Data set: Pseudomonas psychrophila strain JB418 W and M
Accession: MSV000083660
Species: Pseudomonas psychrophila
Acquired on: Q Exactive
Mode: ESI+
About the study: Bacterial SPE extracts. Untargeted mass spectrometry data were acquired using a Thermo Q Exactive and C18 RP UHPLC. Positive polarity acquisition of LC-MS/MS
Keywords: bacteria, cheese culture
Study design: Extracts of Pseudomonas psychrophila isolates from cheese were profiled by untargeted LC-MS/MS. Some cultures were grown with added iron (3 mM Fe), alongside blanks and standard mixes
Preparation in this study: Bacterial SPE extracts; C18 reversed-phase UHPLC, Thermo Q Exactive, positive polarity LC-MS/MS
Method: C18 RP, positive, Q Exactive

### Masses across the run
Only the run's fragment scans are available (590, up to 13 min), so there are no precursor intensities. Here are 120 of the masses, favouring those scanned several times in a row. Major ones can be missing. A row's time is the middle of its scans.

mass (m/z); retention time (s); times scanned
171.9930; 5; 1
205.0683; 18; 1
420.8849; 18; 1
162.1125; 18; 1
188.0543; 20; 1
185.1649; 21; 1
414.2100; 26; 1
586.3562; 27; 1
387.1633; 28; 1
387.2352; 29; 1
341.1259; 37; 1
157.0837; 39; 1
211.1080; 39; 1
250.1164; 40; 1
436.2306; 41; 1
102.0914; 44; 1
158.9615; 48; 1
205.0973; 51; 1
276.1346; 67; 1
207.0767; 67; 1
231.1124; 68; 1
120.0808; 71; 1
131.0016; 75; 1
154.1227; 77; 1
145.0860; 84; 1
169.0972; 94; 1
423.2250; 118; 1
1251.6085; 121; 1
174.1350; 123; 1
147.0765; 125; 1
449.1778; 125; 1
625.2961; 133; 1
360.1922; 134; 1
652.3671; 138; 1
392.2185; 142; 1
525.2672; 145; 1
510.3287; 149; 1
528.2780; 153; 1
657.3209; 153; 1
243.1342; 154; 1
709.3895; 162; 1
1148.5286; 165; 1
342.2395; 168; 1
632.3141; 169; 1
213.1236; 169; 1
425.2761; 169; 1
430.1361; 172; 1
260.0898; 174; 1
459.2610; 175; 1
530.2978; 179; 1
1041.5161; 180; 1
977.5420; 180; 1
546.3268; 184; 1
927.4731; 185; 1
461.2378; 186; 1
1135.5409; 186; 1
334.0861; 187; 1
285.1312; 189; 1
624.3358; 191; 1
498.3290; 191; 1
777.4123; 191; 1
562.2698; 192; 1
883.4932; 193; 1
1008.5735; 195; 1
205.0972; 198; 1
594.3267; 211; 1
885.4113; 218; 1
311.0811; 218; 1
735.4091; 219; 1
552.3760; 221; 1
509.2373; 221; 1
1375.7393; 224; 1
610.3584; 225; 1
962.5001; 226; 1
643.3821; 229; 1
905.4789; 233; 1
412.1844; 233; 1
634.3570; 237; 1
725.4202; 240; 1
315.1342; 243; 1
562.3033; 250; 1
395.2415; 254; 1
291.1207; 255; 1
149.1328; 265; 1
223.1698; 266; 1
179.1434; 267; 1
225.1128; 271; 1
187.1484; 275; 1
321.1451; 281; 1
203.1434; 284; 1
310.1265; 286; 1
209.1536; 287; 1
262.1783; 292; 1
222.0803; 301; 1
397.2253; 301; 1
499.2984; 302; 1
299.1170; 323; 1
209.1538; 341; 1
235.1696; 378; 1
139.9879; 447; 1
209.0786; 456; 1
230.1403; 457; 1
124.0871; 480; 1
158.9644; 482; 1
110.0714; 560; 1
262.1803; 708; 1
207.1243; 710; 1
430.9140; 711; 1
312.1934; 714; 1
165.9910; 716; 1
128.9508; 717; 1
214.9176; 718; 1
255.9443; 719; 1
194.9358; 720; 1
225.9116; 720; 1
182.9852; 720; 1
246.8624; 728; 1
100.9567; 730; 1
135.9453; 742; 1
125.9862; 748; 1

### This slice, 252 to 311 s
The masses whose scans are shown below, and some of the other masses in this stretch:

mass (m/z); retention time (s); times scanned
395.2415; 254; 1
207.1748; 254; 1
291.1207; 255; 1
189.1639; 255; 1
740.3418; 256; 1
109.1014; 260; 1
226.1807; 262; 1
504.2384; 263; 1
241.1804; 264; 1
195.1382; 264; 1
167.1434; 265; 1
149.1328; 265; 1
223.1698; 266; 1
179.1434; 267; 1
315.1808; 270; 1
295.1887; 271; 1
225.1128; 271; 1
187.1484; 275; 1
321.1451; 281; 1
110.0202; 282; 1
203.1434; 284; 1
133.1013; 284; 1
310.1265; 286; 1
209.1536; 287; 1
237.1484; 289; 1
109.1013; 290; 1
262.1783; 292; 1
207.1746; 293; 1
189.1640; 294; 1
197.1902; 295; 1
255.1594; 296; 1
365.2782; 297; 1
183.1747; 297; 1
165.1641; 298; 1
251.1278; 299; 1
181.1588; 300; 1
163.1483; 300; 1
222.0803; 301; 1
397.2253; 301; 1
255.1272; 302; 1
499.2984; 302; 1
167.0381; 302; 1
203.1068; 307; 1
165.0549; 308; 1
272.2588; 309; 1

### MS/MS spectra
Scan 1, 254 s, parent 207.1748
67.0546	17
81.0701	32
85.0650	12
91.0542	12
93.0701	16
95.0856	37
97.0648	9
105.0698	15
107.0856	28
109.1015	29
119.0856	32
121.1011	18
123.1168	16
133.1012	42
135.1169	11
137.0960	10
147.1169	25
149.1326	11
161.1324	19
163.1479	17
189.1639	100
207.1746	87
Ion formula C14H23O+; adduct and structure open. Estimated probability 1.00.
Annotated peaks:
- m/z 67.0546 C5H7+
- m/z 81.0701 C6H9+
- m/z 85.0650 C5H9O+
- m/z 91.0542 C7H7+
- m/z 93.0701 C7H9+
- m/z 95.0856 C7H11+
- m/z 97.0648 C6H9O+
- m/z 105.0698 C8H9+
- m/z 107.0856 C8H11+
- m/z 109.1015 C8H13+ (loss of C6H10O)
- m/z 119.0856 C9H11+ (loss of C5H12O)
- m/z 121.1011 C9H13+ (loss of C5H10O)
- m/z 123.1168 C9H15+ (loss of C5H8O)
- m/z 133.1012 C10H13+ (loss of C4H10O)
- m/z 135.1169 C10H15+ (loss of C4H8O)
- m/z 137.0960 C9H13O+ (loss of C5H10)
- m/z 147.1169 C11H15+ (loss of C3H8O)
- m/z 149.1326 C11H17+ (loss of C3H6O)
- m/z 161.1324 C12H17+ (loss of C2H6O)
- m/z 163.1479 C12H19+ (loss of C2H4O)
- m/z 189.1639 C14H21+ (loss of H2O)
- m/z 207.1746 C14H23O+ precursor

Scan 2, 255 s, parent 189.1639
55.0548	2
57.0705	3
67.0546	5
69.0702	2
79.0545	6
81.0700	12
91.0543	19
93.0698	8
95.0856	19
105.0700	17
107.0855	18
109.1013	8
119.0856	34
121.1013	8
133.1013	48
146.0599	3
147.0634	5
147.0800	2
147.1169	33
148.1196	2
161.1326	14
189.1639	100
Ion formula C14H21+; adduct and structure open. Estimated probability 1.00.
Annotated peaks:
- m/z 55.0548 C4H7+
- m/z 57.0705 C4H9+
- m/z 67.0546 C5H7+
- m/z 69.0702 C5H9+
- m/z 79.0545 C6H7+
- m/z 81.0700 C6H9+
- m/z 91.0543 C7H7+ (loss of C7H14)
- m/z 93.0698 C7H9+ (loss of C7H12)
- m/z 95.0856 C7H11+ (loss of C7H10)
- m/z 105.0700 C8H9+ (loss of C6H12)
- m/z 107.0855 C8H11+ (loss of C6H10)
- m/z 109.1013 C8H13+ (loss of C6H8)
- m/z 119.0856 C9H11+ (loss of C5H10)
- m/z 121.1013 C9H13+ (loss of C5H8)
- m/z 133.1013 C10H13+ (loss of C4H8)
- m/z 147.1169 C11H15+ (loss of C3H6)
- m/z 161.1326 C12H17+ (loss of C2H4)
- m/z 189.1639 C14H21+ precursor

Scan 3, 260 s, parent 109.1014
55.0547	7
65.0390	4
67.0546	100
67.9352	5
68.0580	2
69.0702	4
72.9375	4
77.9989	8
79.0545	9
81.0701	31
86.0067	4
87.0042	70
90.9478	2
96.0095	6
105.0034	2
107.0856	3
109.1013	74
Ion formula C8H13+; adduct and structure open. Estimated probability 1.00.
Annotated peaks:
- m/z 55.0547 C4H7+ (loss of C4H6)
- m/z 67.0546 C5H7+ (loss of C3H6)
- m/z 79.0545 C6H7+ (loss of C2H6)
- m/z 81.0701 C6H9+ (loss of C2H4)
- m/z 109.1013 C8H13+ precursor

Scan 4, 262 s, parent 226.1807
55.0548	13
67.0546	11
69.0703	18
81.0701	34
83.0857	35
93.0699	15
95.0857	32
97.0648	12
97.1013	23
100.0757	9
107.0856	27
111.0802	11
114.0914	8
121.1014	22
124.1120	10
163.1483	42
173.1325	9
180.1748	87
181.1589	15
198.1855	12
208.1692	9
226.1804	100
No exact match. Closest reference: FA 13:1;O2 ([M+H-H2O]+ 227.1642), shifted by -0.9840 (+HN -O). Ion formula C13H24NO2+. Reads as O replaced by NH (such as acid to amide). The formula is firmer than the structure.
Annotated peaks:
- m/z 55.0548 C4H7+
- m/z 67.0546 C5H7+
- m/z 69.0703 C5H9+
- m/z 81.0701 C6H9+
- m/z 83.0857 C6H11+
- m/z 93.0699 C7H9+
- m/z 95.0857 C7H11+
- m/z 97.0648 C6H9O+
- m/z 97.1013 C7H13+
- m/z 100.0757 C5H10NO+
- m/z 107.0856 C8H11+
- m/z 111.0802 C7H11O+
- m/z 114.0914 C6H12NO+
- m/z 121.1014 C9H13+
- m/z 124.1120 C8H14N+
- m/z 163.1483 C12H19+ (loss of CH5NO2)
- m/z 180.1748 C12H22N+ (loss of CH2O2)
- m/z 181.1589 C12H21O+ (loss of CH3NO)
- m/z 226.1804 C13H24NO2+ precursor

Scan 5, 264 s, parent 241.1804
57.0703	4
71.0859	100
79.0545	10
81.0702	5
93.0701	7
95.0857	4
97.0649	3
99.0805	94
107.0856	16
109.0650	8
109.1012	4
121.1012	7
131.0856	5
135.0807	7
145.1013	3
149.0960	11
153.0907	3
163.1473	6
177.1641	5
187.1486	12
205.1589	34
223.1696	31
A weak lead: FA 14:2;O, C14H24O3, [M+H]+. Estimated probability 0.57.
Annotated peaks:
- m/z 57.0703 C4H9+
- m/z 71.0859 C5H11+
- m/z 79.0545 C6H7+
- m/z 81.0702 C6H9+
- m/z 93.0701 C7H9+
- m/z 99.0805 C6H11O+
- m/z 107.0856 C8H11+
- m/z 109.0650 C7H9O+
- m/z 121.1012 C9H13+
- m/z 131.0856 C10H11+
- m/z 163.1473 C12H19+ (loss of C2H6O3)
- m/z 177.1641 C13H21+ (loss of CH2O2 + H2O)
- m/z 187.1486 C14H19+ (loss of 3 H2O)
- m/z 205.1589 C14H21O+ (loss of 2 H2O)
- m/z 223.1696 C14H23O2+ (loss of H2O)

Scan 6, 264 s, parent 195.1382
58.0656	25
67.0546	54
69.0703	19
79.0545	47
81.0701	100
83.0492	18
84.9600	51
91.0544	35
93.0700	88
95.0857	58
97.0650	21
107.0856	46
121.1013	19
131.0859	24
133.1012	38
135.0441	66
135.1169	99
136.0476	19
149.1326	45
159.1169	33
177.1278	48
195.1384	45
Ion formula C12H19O2+; adduct and structure open. Estimated probability 1.00.
Annotated peaks:
- m/z 67.0546 C5H7+
- m/z 69.0703 C5H9+
- m/z 79.0545 C6H7+
- m/z 81.0701 C6H9+
- m/z 83.0492 C5H7O+
- m/z 91.0544 C7H7+
- m/z 93.0700 C7H9+
- m/z 95.0857 C7H11+
- m/z 97.0650 C6H9O+ (loss of C6H10O)
- m/z 107.0856 C8H11+ (loss of C4H8O2)
- m/z 121.1013 C9H13+ (loss of C3H6O2)
- m/z 131.0859 C10H11+
- m/z 133.1012 C10H13+ (loss of C2H6O2)
- m/z 135.1169 C10H15+ (loss of C2H4O2)
- m/z 149.1326 C11H17+ (loss of CH2O2)
- m/z 159.1169 C12H15+ (loss of 2 H2O)
- m/z 177.1278 C12H17O+ (loss of H2O)
- m/z 195.1384 C12H19O2+ precursor

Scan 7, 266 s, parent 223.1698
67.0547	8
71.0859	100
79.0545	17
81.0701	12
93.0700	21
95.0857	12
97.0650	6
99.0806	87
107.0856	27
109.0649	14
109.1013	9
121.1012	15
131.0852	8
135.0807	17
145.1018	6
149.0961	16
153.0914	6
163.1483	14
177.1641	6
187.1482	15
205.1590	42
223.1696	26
Comes out with scan 5, and the two masses fit one molecule, C14H24O3, as [M+H]+ there and [M+H-H2O]+ here. The ion is then C14H23O2+.
Annotated peaks:
- m/z 67.0547 C5H7+
- m/z 71.0859 C5H11+
- m/z 79.0545 C6H7+
- m/z 81.0701 C6H9+
- m/z 93.0700 C7H9+
- m/z 95.0857 C7H11+
- m/z 97.0650 C6H9O+
- m/z 99.0806 C6H11O+
- m/z 107.0856 C8H11+
- m/z 109.0649 C7H9O+
- m/z 109.1013 C8H13+
- m/z 121.1012 C9H13+
- m/z 135.0807 C9H11O+ (loss of C5H12O)
- m/z 145.1018 C11H13+
- m/z 149.0961 C10H13O+ (loss of C4H10O)
- m/z 153.0914 C9H13O2+ (loss of C5H10)
- m/z 163.1483 C12H19+ (loss of C2H4O2)
- m/z 177.1641 C13H21+ (loss of CH2O2)
- m/z 187.1482 C14H19+ (loss of 2 H2O)
- m/z 205.1590 C14H21O+ (loss of H2O)
- m/z 223.1696 C14H23O2+ precursor

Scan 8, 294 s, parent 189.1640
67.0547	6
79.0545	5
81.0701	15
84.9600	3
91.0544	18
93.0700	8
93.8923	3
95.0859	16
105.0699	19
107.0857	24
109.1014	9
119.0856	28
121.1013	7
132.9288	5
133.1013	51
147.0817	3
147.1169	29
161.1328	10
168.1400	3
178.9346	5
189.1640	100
Ion formula C14H21+; adduct and structure open. Estimated probability 1.00.
Annotated peaks:
- m/z 67.0547 C5H7+
- m/z 79.0545 C6H7+
- m/z 81.0701 C6H9+
- m/z 91.0544 C7H7+ (loss of C7H14)
- m/z 93.0700 C7H9+ (loss of C7H12)
- m/z 95.0859 C7H11+ (loss of C7H10)
- m/z 105.0699 C8H9+ (loss of C6H12)
- m/z 107.0857 C8H11+ (loss of C6H10)
- m/z 109.1014 C8H13+ (loss of C6H8)
- m/z 119.0856 C9H11+ (loss of C5H10)
- m/z 121.1013 C9H13+ (loss of C5H8)
- m/z 133.1013 C10H13+ (loss of C4H8)
- m/z 147.1169 C11H15+ (loss of C3H6)
- m/z 161.1328 C12H17+ (loss of C2H4)
- m/z 189.1640 C14H21+ precursor

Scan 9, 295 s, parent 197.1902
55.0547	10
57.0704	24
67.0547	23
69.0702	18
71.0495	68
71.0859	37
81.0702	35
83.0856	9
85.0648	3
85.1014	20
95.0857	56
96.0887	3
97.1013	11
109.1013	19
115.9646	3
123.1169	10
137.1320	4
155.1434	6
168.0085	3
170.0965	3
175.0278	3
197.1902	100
Ion formula C13H25O+; adduct and structure open. Estimated probability 1.00.
Annotated peaks:
- m/z 55.0547 C4H7+
- m/z 57.0704 C4H9+
- m/z 67.0547 C5H7+
- m/z 69.0702 C5H9+
- m/z 71.0495 C4H7O+
- m/z 71.0859 C5H11+
- m/z 81.0702 C6H9+
- m/z 83.0856 C6H11+
- m/z 85.0648 C5H9O+
- m/z 85.1014 C6H13+
- m/z 95.0857 C7H11+
- m/z 97.1013 C7H13+
- m/z 109.1013 C8H13+ (loss of C5H12O)
- m/z 123.1169 C9H15+ (loss of C4H10O)
- m/z 137.1320 C10H17+ (loss of C3H8O)
- m/z 155.1434 C10H19O+ (loss of C3H6)
- m/z 197.1902 C13H25O+ precursor

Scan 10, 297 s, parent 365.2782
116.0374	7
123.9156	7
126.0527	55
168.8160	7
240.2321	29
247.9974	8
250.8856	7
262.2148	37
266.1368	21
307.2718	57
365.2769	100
[M+Na]+ of C19H38N2O3: Lauramidopropyl betaine, CCCCCCCCCCCC(=O)NCCC[N+](C)(C)CC(=O)[O-], or an isomer much like it. Estimated probability 0.91. Class: Carboxylic acids and derivatives.
Annotated peaks:
- m/z 126.0527 C4H9NNaO2+
- m/z 240.2321 C15H30NO+
- m/z 262.2148 C15H29NNaO+
- m/z 307.2718 C17H36N2NaO+ (loss of C2H2O2)
- m/z 365.2769 C19H38N2NaO3+ precursor

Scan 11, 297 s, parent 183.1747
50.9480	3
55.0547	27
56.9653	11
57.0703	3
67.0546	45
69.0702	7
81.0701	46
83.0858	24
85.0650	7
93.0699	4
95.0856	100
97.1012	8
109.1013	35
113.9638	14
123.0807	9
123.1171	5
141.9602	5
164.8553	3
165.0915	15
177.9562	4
Ion C12H23O+, likely [M+H]+ of C12H22O; structure open. Estimated probability 0.93.
Annotated peaks:
- m/z 55.0547 C4H7+
- m/z 67.0546 C5H7+
- m/z 69.0702 C5H9+
- m/z 81.0701 C6H9+
- m/z 83.0858 C6H11+
- m/z 85.0650 C5H9O+ (loss of C7H14)
- m/z 93.0699 C7H9+
- m/z 95.0856 C7H11+ (loss of C5H12O)
- m/z 97.1012 C7H13+ (loss of C5H10O)
- m/z 109.1013 C8H13+ (loss of C4H10O)
- m/z 123.1171 C9H15+ (loss of C3H8O)

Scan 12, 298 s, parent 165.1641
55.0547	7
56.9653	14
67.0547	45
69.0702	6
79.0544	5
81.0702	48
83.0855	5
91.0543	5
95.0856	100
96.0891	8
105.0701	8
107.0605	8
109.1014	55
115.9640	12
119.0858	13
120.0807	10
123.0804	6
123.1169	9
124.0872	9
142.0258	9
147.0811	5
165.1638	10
Elutes with scan 11, and the two masses fit one molecule, C12H22O, as [M+H]+ there and [M+H-H2O]+ here. So this ion is probably C12H21+.
Candidates for C12H22O [M+H-H2O]+, with the chance of each:
- Geosmin, CC1CCCC2(C)CCCCC12O, p=0.06
- dodeca-3,5-dien-2-ol, CCCCCCC=CC=CC(C)O, p=0.06
- CCC=CC=CC(O)CCCCC (in silico), p=0.03
- none of these, p=0.85
Annotated peaks:
- m/z 55.0547 C4H7+
- m/z 67.0547 C5H7+ (loss of C7H14)
- m/z 69.0702 C5H9+ (loss of C7H12)
- m/z 79.0544 C6H7+ (loss of C6H14)
- m/z 81.0702 C6H9+ (loss of C6H12)
- m/z 83.0855 C6H11+ (loss of C6H10)
- m/z 95.0856 C7H11+ (loss of C5H10)
- m/z 109.1014 C8H13+ (loss of C4H8)
- m/z 123.1169 C9H15+ (loss of C3H6)
- m/z 165.1638 C12H21+ precursor

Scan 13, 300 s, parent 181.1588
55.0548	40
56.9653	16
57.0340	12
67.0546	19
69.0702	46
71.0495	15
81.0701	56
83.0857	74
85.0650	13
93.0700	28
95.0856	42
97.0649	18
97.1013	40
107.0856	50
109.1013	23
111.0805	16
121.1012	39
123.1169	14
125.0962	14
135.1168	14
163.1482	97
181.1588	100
Ion formula C12H21O+; adduct and structure open. Estimated probability 1.00.
Annotated peaks:
- m/z 55.0548 C4H7+
- m/z 57.0340 C3H5O+
- m/z 67.0546 C5H7+
- m/z 69.0702 C5H9+
- m/z 71.0495 C4H7O+
- m/z 81.0701 C6H9+
- m/z 83.0857 C6H11+ (loss of C6H10O)
- m/z 85.0650 C5H9O+ (loss of C7H12)
- m/z 93.0700 C7H9+ (loss of C5H12O)
- m/z 95.0856 C7H11+ (loss of C5H10O)
- m/z 97.0649 C6H9O+ (loss of C6H12)
- m/z 97.1013 C7H13+ (loss of C5H8O)
- m/z 107.0856 C8H11+ (loss of C4H10O)
- m/z 109.1013 C8H13+ (loss of C4H8O)
- m/z 111.0805 C7H11O+ (loss of C5H10)
- m/z 121.1012 C9H13+ (loss of C3H8O)
- m/z 123.1169 C9H15+ (loss of C3H6O)
- m/z 125.0962 C8H13O+ (loss of C4H8)
- m/z 135.1168 C10H15+ (loss of C2H6O)
- m/z 163.1482 C12H19+ (loss of H2O)
- m/z 181.1588 C12H21O+ precursor

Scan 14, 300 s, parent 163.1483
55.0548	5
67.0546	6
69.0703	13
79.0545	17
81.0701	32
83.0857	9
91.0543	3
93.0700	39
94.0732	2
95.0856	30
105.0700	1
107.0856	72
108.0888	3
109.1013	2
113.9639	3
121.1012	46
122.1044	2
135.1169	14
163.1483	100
Ion formula C12H19+; adduct and structure open. Estimated probability 0.99.
Annotated peaks:
- m/z 55.0548 C4H7+
- m/z 67.0546 C5H7+ (loss of C7H12)
- m/z 69.0703 C5H9+ (loss of C7H10)
- m/z 79.0545 C6H7+ (loss of C6H12)
- m/z 81.0701 C6H9+ (loss of C6H10)
- m/z 83.0857 C6H11+ (loss of C6H8)
- m/z 91.0543 C7H7+ (loss of C5H12)
- m/z 93.0700 C7H9+ (loss of C5H10)
- m/z 95.0856 C7H11+ (loss of C5H8)
- m/z 107.0856 C8H11+ (loss of C4H8)
- m/z 121.1012 C9H13+ (loss of C3H6)
- m/z 135.1169 C10H15+ (loss of C2H4)
- m/z 163.1483 C12H19+ precursor

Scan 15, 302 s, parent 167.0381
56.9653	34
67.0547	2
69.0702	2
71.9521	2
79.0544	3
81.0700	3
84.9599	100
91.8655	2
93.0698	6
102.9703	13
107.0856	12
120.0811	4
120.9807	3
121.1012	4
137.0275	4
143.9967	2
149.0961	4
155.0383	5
Reads as calcium adduct ion (CaC7H11O2+). Estimated probability 0.51.

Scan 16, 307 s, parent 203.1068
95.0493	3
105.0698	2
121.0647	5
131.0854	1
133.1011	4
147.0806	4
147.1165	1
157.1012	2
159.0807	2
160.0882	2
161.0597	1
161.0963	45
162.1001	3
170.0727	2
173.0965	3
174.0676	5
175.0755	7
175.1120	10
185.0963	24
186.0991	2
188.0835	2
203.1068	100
Ion formula C13H15O2+; adduct and structure open. Estimated probability 0.97.
Annotated peaks:
- m/z 95.0493 C6H7O+
- m/z 121.0647 C8H9O+ (loss of C5H6O)
- m/z 133.1011 C10H13+ (loss of C3H2O2)
- m/z 147.0806 C10H11O+ (loss of C3H4O)
- m/z 157.1012 C12H13+ (loss of CH2O2)
- m/z 159.0807 C11H11O+ (loss of C2H4O)
- m/z 161.0963 C11H13O+ (loss of C2H2O)
- m/z 173.0965 C12H13O+ (loss of CH2O)
- m/z 174.0676 C11H10O2+•
- m/z 175.0755 C11H11O2+ (loss of C2H4)
- m/z 175.1120 C12H15O+ (loss of CO)
- m/z 185.0963 C13H13O+ (loss of H2O)
- m/z 203.1068 C13H15O2+ precursor

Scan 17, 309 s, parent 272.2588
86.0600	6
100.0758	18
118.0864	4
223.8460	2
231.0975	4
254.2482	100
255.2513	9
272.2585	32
Ion C16H34NO2+, likely [M+H]+ of C16H33NO2; structure open. Estimated probability 0.81.
Candidates for C16H33NO2 [M+H]+, with the chance of each:
- CCCCCCCCCCCCN1CCOC(O)C1 (in silico), p=0.11
- none of these, p=0.89
Annotated peaks:
- m/z 86.0600 C4H8NO+
- m/z 100.0758 C5H10NO+
- m/z 254.2482 C16H32NO+ (loss of H2O)
- m/z 272.2585 C16H34NO2+ precursor

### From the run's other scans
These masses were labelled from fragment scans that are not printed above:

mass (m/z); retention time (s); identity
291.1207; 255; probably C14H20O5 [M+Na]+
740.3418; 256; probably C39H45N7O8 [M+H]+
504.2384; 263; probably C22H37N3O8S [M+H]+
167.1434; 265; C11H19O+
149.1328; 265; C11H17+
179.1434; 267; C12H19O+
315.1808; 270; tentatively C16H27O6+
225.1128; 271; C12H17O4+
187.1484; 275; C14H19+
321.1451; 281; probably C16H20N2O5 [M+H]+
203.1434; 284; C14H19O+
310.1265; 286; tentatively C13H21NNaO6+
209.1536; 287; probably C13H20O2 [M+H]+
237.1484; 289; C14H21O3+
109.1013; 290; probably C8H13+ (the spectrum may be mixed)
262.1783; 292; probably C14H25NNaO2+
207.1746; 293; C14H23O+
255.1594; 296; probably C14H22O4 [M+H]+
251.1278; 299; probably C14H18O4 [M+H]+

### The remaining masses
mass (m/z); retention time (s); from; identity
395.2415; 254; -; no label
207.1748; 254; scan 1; C14H23O+
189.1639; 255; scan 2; C14H21+
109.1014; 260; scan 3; C8H13+
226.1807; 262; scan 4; C13H24NO2+
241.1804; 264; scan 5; tentatively FA 14:2;O, C14H24O3 [M+H]+
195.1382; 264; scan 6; C12H19O2+
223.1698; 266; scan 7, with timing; probably [M+H-H2O]+ of the molecule that gives 241.1804 (tentatively FA 14:2;O)
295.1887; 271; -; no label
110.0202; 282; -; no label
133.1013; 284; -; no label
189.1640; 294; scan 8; C14H21+
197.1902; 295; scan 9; C13H25O+
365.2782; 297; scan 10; Lauramidopropyl betaine or an isomer, C19H38N2O3 [M+Na]+, usually a lab contaminant
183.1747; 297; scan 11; probably C12H22O [M+H]+
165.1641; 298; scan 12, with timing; probably [M+H-H2O]+ of the molecule that gives 183.1747 (C12H22O)
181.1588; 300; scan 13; C12H21O+
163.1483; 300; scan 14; C12H19+
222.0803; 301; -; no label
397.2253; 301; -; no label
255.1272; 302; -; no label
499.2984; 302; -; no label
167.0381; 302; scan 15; probably a calcium adduct ion
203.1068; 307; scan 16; C13H15O2+
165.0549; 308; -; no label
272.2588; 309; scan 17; probably C16H33NO2 [M+H]+

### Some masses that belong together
- At 264 s, 2 masses probably come from one molecule, tentatively FA 14:2;O (C14H24O3): 241.1804 [M+H]+ and 223.1698 [M+H-H2O]+.
- At 297 s, 2 masses probably come from one molecule, C12H22O: 183.1747 [M+H]+ and 165.1641 [M+H-H2O]+.